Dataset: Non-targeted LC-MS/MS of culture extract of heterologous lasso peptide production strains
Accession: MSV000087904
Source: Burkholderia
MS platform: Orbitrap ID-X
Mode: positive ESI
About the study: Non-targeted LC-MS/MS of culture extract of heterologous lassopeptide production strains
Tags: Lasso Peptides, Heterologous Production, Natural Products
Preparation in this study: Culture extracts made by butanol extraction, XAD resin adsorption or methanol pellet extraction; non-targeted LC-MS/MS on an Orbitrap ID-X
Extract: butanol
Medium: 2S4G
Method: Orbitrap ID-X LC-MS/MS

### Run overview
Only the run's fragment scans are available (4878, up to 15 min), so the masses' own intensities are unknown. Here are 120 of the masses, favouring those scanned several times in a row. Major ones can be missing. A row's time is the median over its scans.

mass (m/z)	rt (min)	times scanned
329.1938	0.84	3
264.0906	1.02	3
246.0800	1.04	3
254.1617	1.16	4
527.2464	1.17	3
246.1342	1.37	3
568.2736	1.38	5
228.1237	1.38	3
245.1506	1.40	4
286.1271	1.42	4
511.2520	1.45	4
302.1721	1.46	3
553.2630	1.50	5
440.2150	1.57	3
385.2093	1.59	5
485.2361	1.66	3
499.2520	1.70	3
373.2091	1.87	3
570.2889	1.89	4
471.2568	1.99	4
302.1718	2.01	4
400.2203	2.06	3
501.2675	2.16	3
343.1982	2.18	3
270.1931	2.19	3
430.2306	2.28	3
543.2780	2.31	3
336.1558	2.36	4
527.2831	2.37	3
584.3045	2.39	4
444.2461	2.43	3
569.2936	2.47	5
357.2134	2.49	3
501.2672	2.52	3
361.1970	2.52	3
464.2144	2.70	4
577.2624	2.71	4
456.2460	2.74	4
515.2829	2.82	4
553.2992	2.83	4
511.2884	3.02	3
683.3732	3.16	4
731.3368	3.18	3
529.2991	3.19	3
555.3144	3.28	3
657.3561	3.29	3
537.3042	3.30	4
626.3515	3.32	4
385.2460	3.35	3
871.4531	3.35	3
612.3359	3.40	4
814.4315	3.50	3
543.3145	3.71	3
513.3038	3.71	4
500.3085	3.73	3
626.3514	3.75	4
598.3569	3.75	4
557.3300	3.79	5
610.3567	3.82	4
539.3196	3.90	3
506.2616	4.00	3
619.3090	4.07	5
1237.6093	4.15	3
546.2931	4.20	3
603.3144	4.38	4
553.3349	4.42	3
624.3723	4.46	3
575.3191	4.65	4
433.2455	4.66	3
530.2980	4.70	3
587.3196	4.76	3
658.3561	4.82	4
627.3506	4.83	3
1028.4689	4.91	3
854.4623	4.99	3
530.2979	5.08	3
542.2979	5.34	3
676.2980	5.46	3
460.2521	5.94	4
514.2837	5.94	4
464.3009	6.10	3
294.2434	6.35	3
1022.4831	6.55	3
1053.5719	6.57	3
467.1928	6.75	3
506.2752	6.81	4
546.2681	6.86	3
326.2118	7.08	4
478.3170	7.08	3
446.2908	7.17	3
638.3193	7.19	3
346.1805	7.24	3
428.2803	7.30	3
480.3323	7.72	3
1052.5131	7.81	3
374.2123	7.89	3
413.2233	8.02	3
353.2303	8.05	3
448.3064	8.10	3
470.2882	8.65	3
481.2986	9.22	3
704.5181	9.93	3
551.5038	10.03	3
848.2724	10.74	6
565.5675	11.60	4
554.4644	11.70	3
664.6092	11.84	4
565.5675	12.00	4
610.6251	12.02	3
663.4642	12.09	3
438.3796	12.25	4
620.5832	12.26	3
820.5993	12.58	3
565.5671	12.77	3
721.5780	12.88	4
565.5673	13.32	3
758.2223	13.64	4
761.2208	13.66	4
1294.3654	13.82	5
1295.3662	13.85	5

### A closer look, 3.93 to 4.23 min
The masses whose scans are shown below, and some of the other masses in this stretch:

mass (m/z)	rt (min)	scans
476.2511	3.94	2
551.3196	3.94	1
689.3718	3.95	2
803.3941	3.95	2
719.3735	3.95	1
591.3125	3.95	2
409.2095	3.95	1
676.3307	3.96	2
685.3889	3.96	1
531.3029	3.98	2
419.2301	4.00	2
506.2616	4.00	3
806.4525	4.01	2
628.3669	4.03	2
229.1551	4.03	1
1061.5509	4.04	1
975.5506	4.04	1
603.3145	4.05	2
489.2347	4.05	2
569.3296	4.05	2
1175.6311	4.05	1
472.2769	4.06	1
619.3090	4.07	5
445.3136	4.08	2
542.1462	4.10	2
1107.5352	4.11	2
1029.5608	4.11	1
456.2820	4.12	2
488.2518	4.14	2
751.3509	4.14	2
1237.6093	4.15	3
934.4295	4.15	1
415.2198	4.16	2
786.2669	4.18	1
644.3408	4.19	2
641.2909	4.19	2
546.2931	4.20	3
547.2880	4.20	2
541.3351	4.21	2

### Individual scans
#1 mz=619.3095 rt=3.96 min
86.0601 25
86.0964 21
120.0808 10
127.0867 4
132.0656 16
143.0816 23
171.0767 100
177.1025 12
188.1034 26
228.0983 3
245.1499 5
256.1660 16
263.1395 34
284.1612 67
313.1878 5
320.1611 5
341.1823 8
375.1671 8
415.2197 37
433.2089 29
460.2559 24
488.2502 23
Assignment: C29H43N6O9+; most likely C29H42N6O9 as [M+H]+. No structure assigned. (p = 0.98). Class: Carboxylic acids and derivatives.
Structure candidates for C29H42N6O9 [M+H]+, most likely first: 0.12 CC(C)CC(NC(=O)CNC(=O)C1CC(O)CN1C(=O)C(Cc1ccccc1)NC(=O)CN)C(=O)N1CC(O)CC1C(=O)O (in silico); 0.03 CCC(C)C(NC(=O)CNC(=O)C1CC(O)CN1C(=O)C(Cc1ccccc1)NC(=O)CN)C(=O)N1CC(O)CC1C(=O)O (in silico); 0.85 other
Peak formulas, by exact mass: 86.0601 C4H8NO+; 86.0964 C5H12N+; 120.0808 C8H10N+; 132.0656 C5H10NO3+; 143.0816 C6H11N2O2+; 171.0767 C7H11N2O3+; 177.1025 C10H13N2O+; 188.1034 C7H14N3O3+; 245.1499 C11H21N2O4+; 256.1660 C12H22N3O3+; 263.1395 C14H19N2O3+; 284.1612 C13H22N3O4+; 313.1878 C14H25N4O4+; 320.1611 C16H22N3O4+; 341.1823 C15H25N4O5+; 375.1671 C18H23N4O5+; 415.2197 C18H31N4O7+; 433.2089 C21H29N4O6+; 488.2502 C24H34N5O6+

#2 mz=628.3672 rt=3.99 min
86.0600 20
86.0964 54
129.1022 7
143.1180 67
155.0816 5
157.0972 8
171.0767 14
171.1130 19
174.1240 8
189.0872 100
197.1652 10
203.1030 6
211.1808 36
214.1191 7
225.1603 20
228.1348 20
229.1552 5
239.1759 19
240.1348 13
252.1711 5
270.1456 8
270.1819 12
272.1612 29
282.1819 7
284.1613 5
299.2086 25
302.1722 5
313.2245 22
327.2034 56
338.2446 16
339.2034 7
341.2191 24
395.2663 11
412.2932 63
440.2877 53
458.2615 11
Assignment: C28H50N7O9+; most likely C28H49N7O9 as [M+H]+. No structure assigned. (p = 0.96).
Peak formulas, by exact mass: 86.0600 C4H8NO+; 86.0964 C5H12N+; 129.1022 C6H13N2O+; 143.1180 C7H15N2O+; 155.0816 C7H11N2O2+; 157.0972 C7H13N2O2+; 171.0767 C7H11N2O3+; 171.1130 C8H15N2O2+; 174.1240 C7H16N3O2+; 189.0872 C7H13N2O4+; 197.1652 C11H21N2O+; 203.1030 C8H15N2O4+; 211.1808 C12H23N2O+; 214.1191 C9H16N3O3+; 225.1603 C12H21N2O2+; 228.1348 C10H18N3O3+; 229.1552 C11H21N2O3+; 239.1759 C13H23N2O2+; 240.1348 C11H18N3O3+; 252.1711 C13H22N3O2+; 270.1819 C13H24N3O3+; 282.1819 C14H24N3O3+; 299.2086 C14H27N4O3+; 313.2245 C15H29N4O3+; 327.2034 C15H27N4O4+; 338.2446 C18H32N3O3+; 339.2034 C16H27N4O4+; 341.2191 C16H29N4O4+; 395.2663 C20H35N4O4+; 412.2932 C20H38N5O4+; 440.2877 C21H38N5O5+; 458.2615 C20H36N5O7+

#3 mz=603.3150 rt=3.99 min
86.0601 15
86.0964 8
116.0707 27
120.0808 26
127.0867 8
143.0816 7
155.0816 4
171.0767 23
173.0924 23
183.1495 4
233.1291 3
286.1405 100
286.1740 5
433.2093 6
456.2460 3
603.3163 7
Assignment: C29H43N6O8+; most likely C29H42N6O8 as [M+H]+. No structure assigned. (p = 0.97).
Peak formulas, by exact mass: 86.0601 C4H8NO+; 86.0964 C5H12N+; 116.0707 C5H10NO2+; 120.0808 C8H10N+; 127.0867 C6H11N2O+; 143.0816 C6H11N2O2+; 155.0816 C7H11N2O2+; 171.0767 C7H11N2O3+; 173.0924 C7H13N2O3+; 286.1405 C12H20N3O5+; 433.2093 C21H29N4O6+; 603.3163 C29H43N6O8+ precursor

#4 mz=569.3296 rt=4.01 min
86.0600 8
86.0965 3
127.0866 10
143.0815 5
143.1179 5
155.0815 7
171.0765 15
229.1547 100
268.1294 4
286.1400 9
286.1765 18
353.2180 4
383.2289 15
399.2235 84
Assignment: C26H45N6O8+; most likely C26H44N6O8 as [M+H]+. No structure assigned. (p = 0.96).
Peak formulas, by exact mass: 86.0600 C4H8NO+; 127.0866 C6H11N2O+; 143.0815 C6H11N2O2+; 143.1179 C7H15N2O+; 155.0815 C7H11N2O2+; 171.0765 C7H11N2O3+; 229.1547 C11H21N2O3+; 286.1400 C12H20N3O5+; 286.1765 C13H24N3O4+; 383.2289 C18H31N4O5+; 399.2235 C18H31N4O6+

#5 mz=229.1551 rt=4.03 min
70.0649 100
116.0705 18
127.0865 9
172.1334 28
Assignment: C11H21N2O3+; most likely C11H20N2O3 as [M+H]+. No structure assigned. (p = 0.90). Class: Carboxylic acids and derivatives.
Structure candidates for C11H20N2O3 [M+H]+, most likely first: 0.14 CC(C)COC(=O)C1CCCN1C(=O)CN; 0.86 other
Peak formulas, by exact mass: 70.0649 C4H8N+; 116.0705 C5H10NO2+; 127.0865 C6H11N2O+; 172.1334 C9H18NO2+ loss of C2H3NO

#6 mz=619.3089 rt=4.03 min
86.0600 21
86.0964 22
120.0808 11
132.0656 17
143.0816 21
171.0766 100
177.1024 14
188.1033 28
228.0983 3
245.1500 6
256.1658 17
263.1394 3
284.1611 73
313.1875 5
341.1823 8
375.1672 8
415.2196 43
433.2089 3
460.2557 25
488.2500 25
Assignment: C29H43N6O9+; most likely C29H42N6O9 as [M+H]+. No structure assigned. (p = 1.00). Class: Carboxylic acids and derivatives.
Structure candidates for C29H42N6O9 [M+H]+, most likely first: 0.12 CC(C)CC(NC(=O)CNC(=O)C1CC(O)CN1C(=O)C(Cc1ccccc1)NC(=O)CN)C(=O)N1CC(O)CC1C(=O)O (in silico); 0.03 CCC(C)C(NC(=O)CNC(=O)C1CC(O)CN1C(=O)C(Cc1ccccc1)NC(=O)CN)C(=O)N1CC(O)CC1C(=O)O (in silico); 0.85 other
Peak formulas, by exact mass: 86.0600 C4H8NO+; 86.0964 C5H12N+; 120.0808 C8H10N+; 132.0656 C5H10NO3+; 143.0816 C6H11N2O2+; 171.0766 C7H11N2O3+; 177.1024 C10H13N2O+; 188.1033 C7H14N3O3+; 245.1500 C11H21N2O4+; 256.1658 C12H22N3O3+; 284.1611 C13H22N3O4+; 313.1875 C14H25N4O4+; 375.1672 C18H23N4O5+; 415.2196 C18H31N4O7+; 488.2500 C24H34N5O6+

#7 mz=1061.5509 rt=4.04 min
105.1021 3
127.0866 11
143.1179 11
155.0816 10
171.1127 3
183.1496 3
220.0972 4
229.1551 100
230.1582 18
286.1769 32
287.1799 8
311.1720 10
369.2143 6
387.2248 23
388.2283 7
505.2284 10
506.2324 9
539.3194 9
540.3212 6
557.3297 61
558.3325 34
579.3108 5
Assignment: Small ions: 155.0816 C7H11N2O2+, 143.1179 C7H15N2O+, 127.0866 C6H11N2O+.

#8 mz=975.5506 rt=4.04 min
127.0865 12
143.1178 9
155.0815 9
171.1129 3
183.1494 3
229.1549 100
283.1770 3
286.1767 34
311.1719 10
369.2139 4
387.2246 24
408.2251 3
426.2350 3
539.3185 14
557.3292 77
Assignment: Best ion formula, uncertain: C44H76N10NaO13+. This ion alone may not settle the call. (p = 0.60).
Peak formulas, by exact mass: 127.0865 C6H11N2O+; 143.1178 C7H15N2O+; 155.0815 C7H11N2O2+; 229.1549 C11H21N2O3+

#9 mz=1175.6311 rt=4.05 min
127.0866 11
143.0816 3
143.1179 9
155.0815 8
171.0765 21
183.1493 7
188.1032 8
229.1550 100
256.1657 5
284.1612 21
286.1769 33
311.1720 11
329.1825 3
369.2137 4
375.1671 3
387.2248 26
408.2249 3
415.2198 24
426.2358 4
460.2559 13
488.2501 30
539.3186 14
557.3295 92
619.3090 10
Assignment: Small ions: 171.0765 C7H11N2O3+, 155.0815 C7H11N2O2+, 143.1179 C7H15N2O+, 127.0866 C6H11N2O+.

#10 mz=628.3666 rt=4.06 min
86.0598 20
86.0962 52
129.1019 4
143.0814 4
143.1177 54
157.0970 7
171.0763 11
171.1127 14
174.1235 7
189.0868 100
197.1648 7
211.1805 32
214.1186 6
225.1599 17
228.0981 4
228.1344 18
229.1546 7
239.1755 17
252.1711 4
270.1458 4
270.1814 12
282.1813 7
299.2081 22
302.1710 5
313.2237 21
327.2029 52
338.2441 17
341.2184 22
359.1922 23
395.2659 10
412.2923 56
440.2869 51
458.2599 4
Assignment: C28H50N7O9+; most likely C28H49N7O9 as [M+H]+. No structure assigned. (p = 0.96).
Peak formulas, by exact mass: 86.0598 C4H8NO+; 86.0962 C5H12N+; 143.1177 C7H15N2O+; 157.0970 C7H13N2O2+; 171.0763 C7H11N2O3+; 171.1127 C8H15N2O2+; 174.1235 C7H16N3O2+; 189.0868 C7H13N2O4+; 197.1648 C11H21N2O+; 211.1805 C12H23N2O+; 214.1186 C9H16N3O3+; 225.1599 C12H21N2O2+; 228.0981 C9H14N3O4+; 228.1344 C10H18N3O3+; 229.1546 C11H21N2O3+; 239.1755 C13H23N2O2+; 252.1711 C13H22N3O2+; 270.1814 C13H24N3O3+; 282.1813 C14H24N3O3+; 299.2081 C14H27N4O3+; 302.1710 C13H24N3O5+; 313.2237 C15H29N4O3+; 338.2441 C18H32N3O3+; 359.1922 C15H27N4O6+; 458.2599 C20H36N5O7+

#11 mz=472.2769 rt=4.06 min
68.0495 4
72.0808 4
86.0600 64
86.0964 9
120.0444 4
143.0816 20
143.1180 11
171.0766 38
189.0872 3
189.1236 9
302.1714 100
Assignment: C21H38N5O7+; most likely C21H37N5O7 as [M+H]+. No structure assigned. (p = 0.97). Class: Carboxylic acids and derivatives.
Peak formulas, by exact mass: 68.0495 C4H6N+; 72.0808 C4H10N+; 86.0600 C4H8NO+; 86.0964 C5H12N+; 120.0444 C7H6NO+; 143.0816 C6H11N2O2+; 143.1180 C7H15N2O+; 171.0766 C7H11N2O3+; 189.1236 C8H17N2O3+; 302.1714 C13H24N3O5+

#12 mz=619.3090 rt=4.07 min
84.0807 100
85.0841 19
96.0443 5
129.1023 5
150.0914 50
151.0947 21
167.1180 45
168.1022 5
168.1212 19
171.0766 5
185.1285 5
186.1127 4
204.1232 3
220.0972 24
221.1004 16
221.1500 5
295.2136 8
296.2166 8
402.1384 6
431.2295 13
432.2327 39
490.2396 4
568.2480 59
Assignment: C29H43N6O9+; most likely C29H42N6O9 as [M+H]+. No structure assigned. (p = 0.92). Class: Carboxylic acids and derivatives. This scan alone may not settle the call.
Structure candidates for C29H42N6O9 [M+H]+, most likely first: 0.11 CC(C)CC(NC(=O)CNC(=O)C1CC(O)CN1C(=O)C(Cc1ccccc1)NC(=O)CN)C(=O)N1CC(O)CC1C(=O)O (in silico); 0.89 other
Peak formulas, by exact mass: 84.0807 C5H10N+; 96.0443 C5H6NO+; 129.1023 C6H13N2O+; 150.0914 C9H12NO+; 167.1180 C9H15N2O+; 168.1022 C9H14NO2+; 171.0766 C7H11N2O3+; 185.1285 C9H17N2O2+; 186.1127 C9H16NO3+; 220.0972 C12H14NO3+; 221.1500 C9H21N2O4+; 295.2136 C15H27N4O2+

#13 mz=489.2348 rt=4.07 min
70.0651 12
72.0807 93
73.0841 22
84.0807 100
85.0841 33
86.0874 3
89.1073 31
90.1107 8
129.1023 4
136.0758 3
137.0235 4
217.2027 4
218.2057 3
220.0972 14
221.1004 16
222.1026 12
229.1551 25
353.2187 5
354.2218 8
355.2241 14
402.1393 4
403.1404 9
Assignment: [M+H]+ of C24H32N4O7; best candidate, uncertain: Cepaciachelin, NCCCCNC(=O)C(CCCCNC(=O)c1cccc(O)c1O)NC(=O)c1cccc(O)c1O. (p = 0.68). Class: Benzene and substituted derivatives. This scan alone may not settle the call.
Structure candidates for C24H32N4O7 [M+H]+, most likely first: 0.68 Cepaciachelin, NCCCCNC(=O)C(CCCCNC(=O)c1cccc(O)c1O)NC(=O)c1cccc(O)c1O; 0.32 other
Peak formulas, by exact mass: 70.0651 C4H8N+; 72.0807 C4H10N+; 84.0807 C5H10N+; 89.1073 C4H13N2+; 220.0972 C12H14NO3+; 222.1026 C14H12N3+; 229.1551 C11H21N2O3+; 353.2187 C17H29N4O4+

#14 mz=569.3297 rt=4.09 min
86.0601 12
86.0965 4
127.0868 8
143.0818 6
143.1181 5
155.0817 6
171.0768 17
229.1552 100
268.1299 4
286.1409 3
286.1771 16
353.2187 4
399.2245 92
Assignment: C26H45N6O8+; most likely C26H44N6O8 as [M+H]+. No structure assigned. (p = 0.96).
Peak formulas, by exact mass: 86.0601 C4H8NO+; 127.0868 C6H11N2O+; 143.0818 C6H11N2O2+; 143.1181 C7H15N2O+; 155.0817 C7H11N2O2+; 171.0768 C7H11N2O3+; 229.1552 C11H21N2O3+; 268.1299 C12H18N3O4+; 286.1771 C13H24N3O4+; 399.2245 C18H31N4O6+

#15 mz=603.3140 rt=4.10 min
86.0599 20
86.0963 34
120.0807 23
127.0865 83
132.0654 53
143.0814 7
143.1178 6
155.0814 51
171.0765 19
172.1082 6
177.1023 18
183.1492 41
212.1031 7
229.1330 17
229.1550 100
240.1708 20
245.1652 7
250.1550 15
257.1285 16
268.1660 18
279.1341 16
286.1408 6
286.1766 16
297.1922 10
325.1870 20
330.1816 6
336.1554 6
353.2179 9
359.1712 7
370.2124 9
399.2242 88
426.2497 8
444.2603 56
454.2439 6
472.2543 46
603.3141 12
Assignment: C29H43N6O8+; most likely C29H42N6O8 as [M+H]+. No structure assigned. (p = 0.97).
Peak formulas, by exact mass: 86.0599 C4H8NO+; 86.0963 C5H12N+; 120.0807 C8H10N+; 127.0865 C6H11N2O+; 132.0654 C5H10NO3+; 143.0814 C6H11N2O2+; 143.1178 C7H15N2O+; 155.0814 C7H11N2O2+; 171.0765 C7H11N2O3+; 172.1082 C7H14N3O2+; 177.1023 C10H13N2O+; 183.1492 C10H19N2O+; 212.1031 C9H14N3O3+; 229.1330 C14H17N2O+; 229.1550 C11H21N2O3+; 240.1708 C12H22N3O2+; 245.1652 C15H21N2O+; 250.1550 C13H20N3O2+; 257.1285 C15H17N2O2+; 268.1660 C13H22N3O3+; 279.1341 C14H19N2O4+; 286.1408 C12H20N3O5+; 286.1766 C13H24N3O4+; 330.1816 C18H24N3O3+; 336.1554 C16H22N3O5+; 370.2124 C21H28N3O3+; 399.2242 C18H31N4O6+; 472.2543 C24H34N5O5+; 603.3141 C29H43N6O8+ precursor

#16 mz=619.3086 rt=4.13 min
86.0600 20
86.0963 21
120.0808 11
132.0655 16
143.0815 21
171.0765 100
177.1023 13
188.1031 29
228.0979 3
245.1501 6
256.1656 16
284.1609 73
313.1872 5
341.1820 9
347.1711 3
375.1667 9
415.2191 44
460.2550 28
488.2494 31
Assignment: C29H43N6O9+; most likely C29H42N6O9 as [M+H]+. No structure assigned. (p = 1.00). Class: Carboxylic acids and derivatives.
Structure candidates for C29H42N6O9 [M+H]+, most likely first: 0.12 CC(C)CC(NC(=O)CNC(=O)C1CC(O)CN1C(=O)C(Cc1ccccc1)NC(=O)CN)C(=O)N1CC(O)CC1C(=O)O (in silico); 0.03 CCC(C)C(NC(=O)CNC(=O)C1CC(O)CN1C(=O)C(Cc1ccccc1)NC(=O)CN)C(=O)N1CC(O)CC1C(=O)O (in silico); 0.85 other
Peak formulas, by exact mass: 86.0600 C4H8NO+; 86.0963 C5H12N+; 120.0808 C8H10N+; 132.0655 C5H10NO3+; 143.0815 C6H11N2O2+; 171.0765 C7H11N2O3+; 177.1023 C10H13N2O+; 188.1031 C7H14N3O3+; 256.1656 C12H22N3O3+; 284.1609 C13H22N3O4+; 415.2191 C18H31N4O7+; 488.2494 C24H34N5O6+

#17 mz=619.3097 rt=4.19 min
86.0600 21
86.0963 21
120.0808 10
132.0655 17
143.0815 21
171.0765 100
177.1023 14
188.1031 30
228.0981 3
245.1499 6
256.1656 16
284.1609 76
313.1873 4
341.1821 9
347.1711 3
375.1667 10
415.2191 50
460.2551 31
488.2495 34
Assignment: C29H43N6O9+; most likely C29H42N6O9 as [M+H]+. No structure assigned. (p = 1.00). Class: Carboxylic acids and derivatives.
Structure candidates for C29H42N6O9 [M+H]+, most likely first: 0.12 CC(C)CC(NC(=O)CNC(=O)C1CC(O)CN1C(=O)C(Cc1ccccc1)NC(=O)CN)C(=O)N1CC(O)CC1C(=O)O (in silico); 0.03 CCC(C)C(NC(=O)CNC(=O)C1CC(O)CN1C(=O)C(Cc1ccccc1)NC(=O)CN)C(=O)N1CC(O)CC1C(=O)O (in silico); 0.85 other
Peak formulas, by exact mass: 86.0600 C4H8NO+; 86.0963 C5H12N+; 120.0808 C8H10N+; 132.0655 C5H10NO3+; 143.0815 C6H11N2O2+; 171.0765 C7H11N2O3+; 177.1023 C10H13N2O+; 188.1031 C7H14N3O3+; 245.1499 C11H21N2O4+; 256.1656 C12H22N3O3+; 284.1609 C13H22N3O4+; 313.1873 C14H25N4O4+; 415.2191 C18H31N4O7+; 488.2495 C24H34N5O6+

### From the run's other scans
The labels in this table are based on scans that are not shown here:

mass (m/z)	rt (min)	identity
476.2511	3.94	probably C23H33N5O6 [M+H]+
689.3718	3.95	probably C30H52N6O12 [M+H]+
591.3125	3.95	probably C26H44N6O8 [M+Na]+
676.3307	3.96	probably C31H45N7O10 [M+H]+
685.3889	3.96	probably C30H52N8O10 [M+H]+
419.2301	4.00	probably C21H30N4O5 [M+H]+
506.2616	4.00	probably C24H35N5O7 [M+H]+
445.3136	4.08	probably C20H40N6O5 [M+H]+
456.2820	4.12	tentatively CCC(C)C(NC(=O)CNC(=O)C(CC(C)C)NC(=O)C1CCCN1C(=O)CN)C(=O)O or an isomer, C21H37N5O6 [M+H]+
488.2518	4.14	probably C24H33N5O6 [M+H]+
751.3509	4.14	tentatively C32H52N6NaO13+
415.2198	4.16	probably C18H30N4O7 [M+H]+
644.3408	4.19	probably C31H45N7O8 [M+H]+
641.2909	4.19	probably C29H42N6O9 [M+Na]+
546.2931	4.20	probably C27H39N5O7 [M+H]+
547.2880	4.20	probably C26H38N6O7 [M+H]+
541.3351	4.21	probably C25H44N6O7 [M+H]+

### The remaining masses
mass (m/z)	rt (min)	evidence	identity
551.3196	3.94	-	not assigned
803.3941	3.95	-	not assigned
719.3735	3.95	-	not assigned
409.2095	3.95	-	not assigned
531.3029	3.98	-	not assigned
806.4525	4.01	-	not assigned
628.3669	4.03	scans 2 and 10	probably C28H49N7O9 [M+H]+
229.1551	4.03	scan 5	probably C11H20N2O3 [M+H]+
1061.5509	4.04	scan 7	not assigned
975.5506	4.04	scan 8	tentatively C44H76N10NaO13+
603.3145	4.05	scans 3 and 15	probably C29H42N6O8 [M+H]+
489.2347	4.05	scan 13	tentatively Cepaciachelin, C24H32N4O7 [M+H]+
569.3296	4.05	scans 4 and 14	probably C26H44N6O8 [M+H]+
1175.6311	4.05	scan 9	not assigned
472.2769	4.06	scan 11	probably C21H37N5O7 [M+H]+
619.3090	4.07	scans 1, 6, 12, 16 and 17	probably C29H42N6O9 [M+H]+
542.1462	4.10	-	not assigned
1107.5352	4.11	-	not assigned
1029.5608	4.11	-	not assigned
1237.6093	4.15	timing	probably [2M+H]+ of the molecule that gives 619.3090 (C29H42N6O9)
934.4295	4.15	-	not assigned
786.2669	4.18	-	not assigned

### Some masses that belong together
- At 4.07 min, 2 masses probably come from one molecule, C29H42N6O9: 619.3090 [M+H]+ and 1237.6093 [2M+H]+.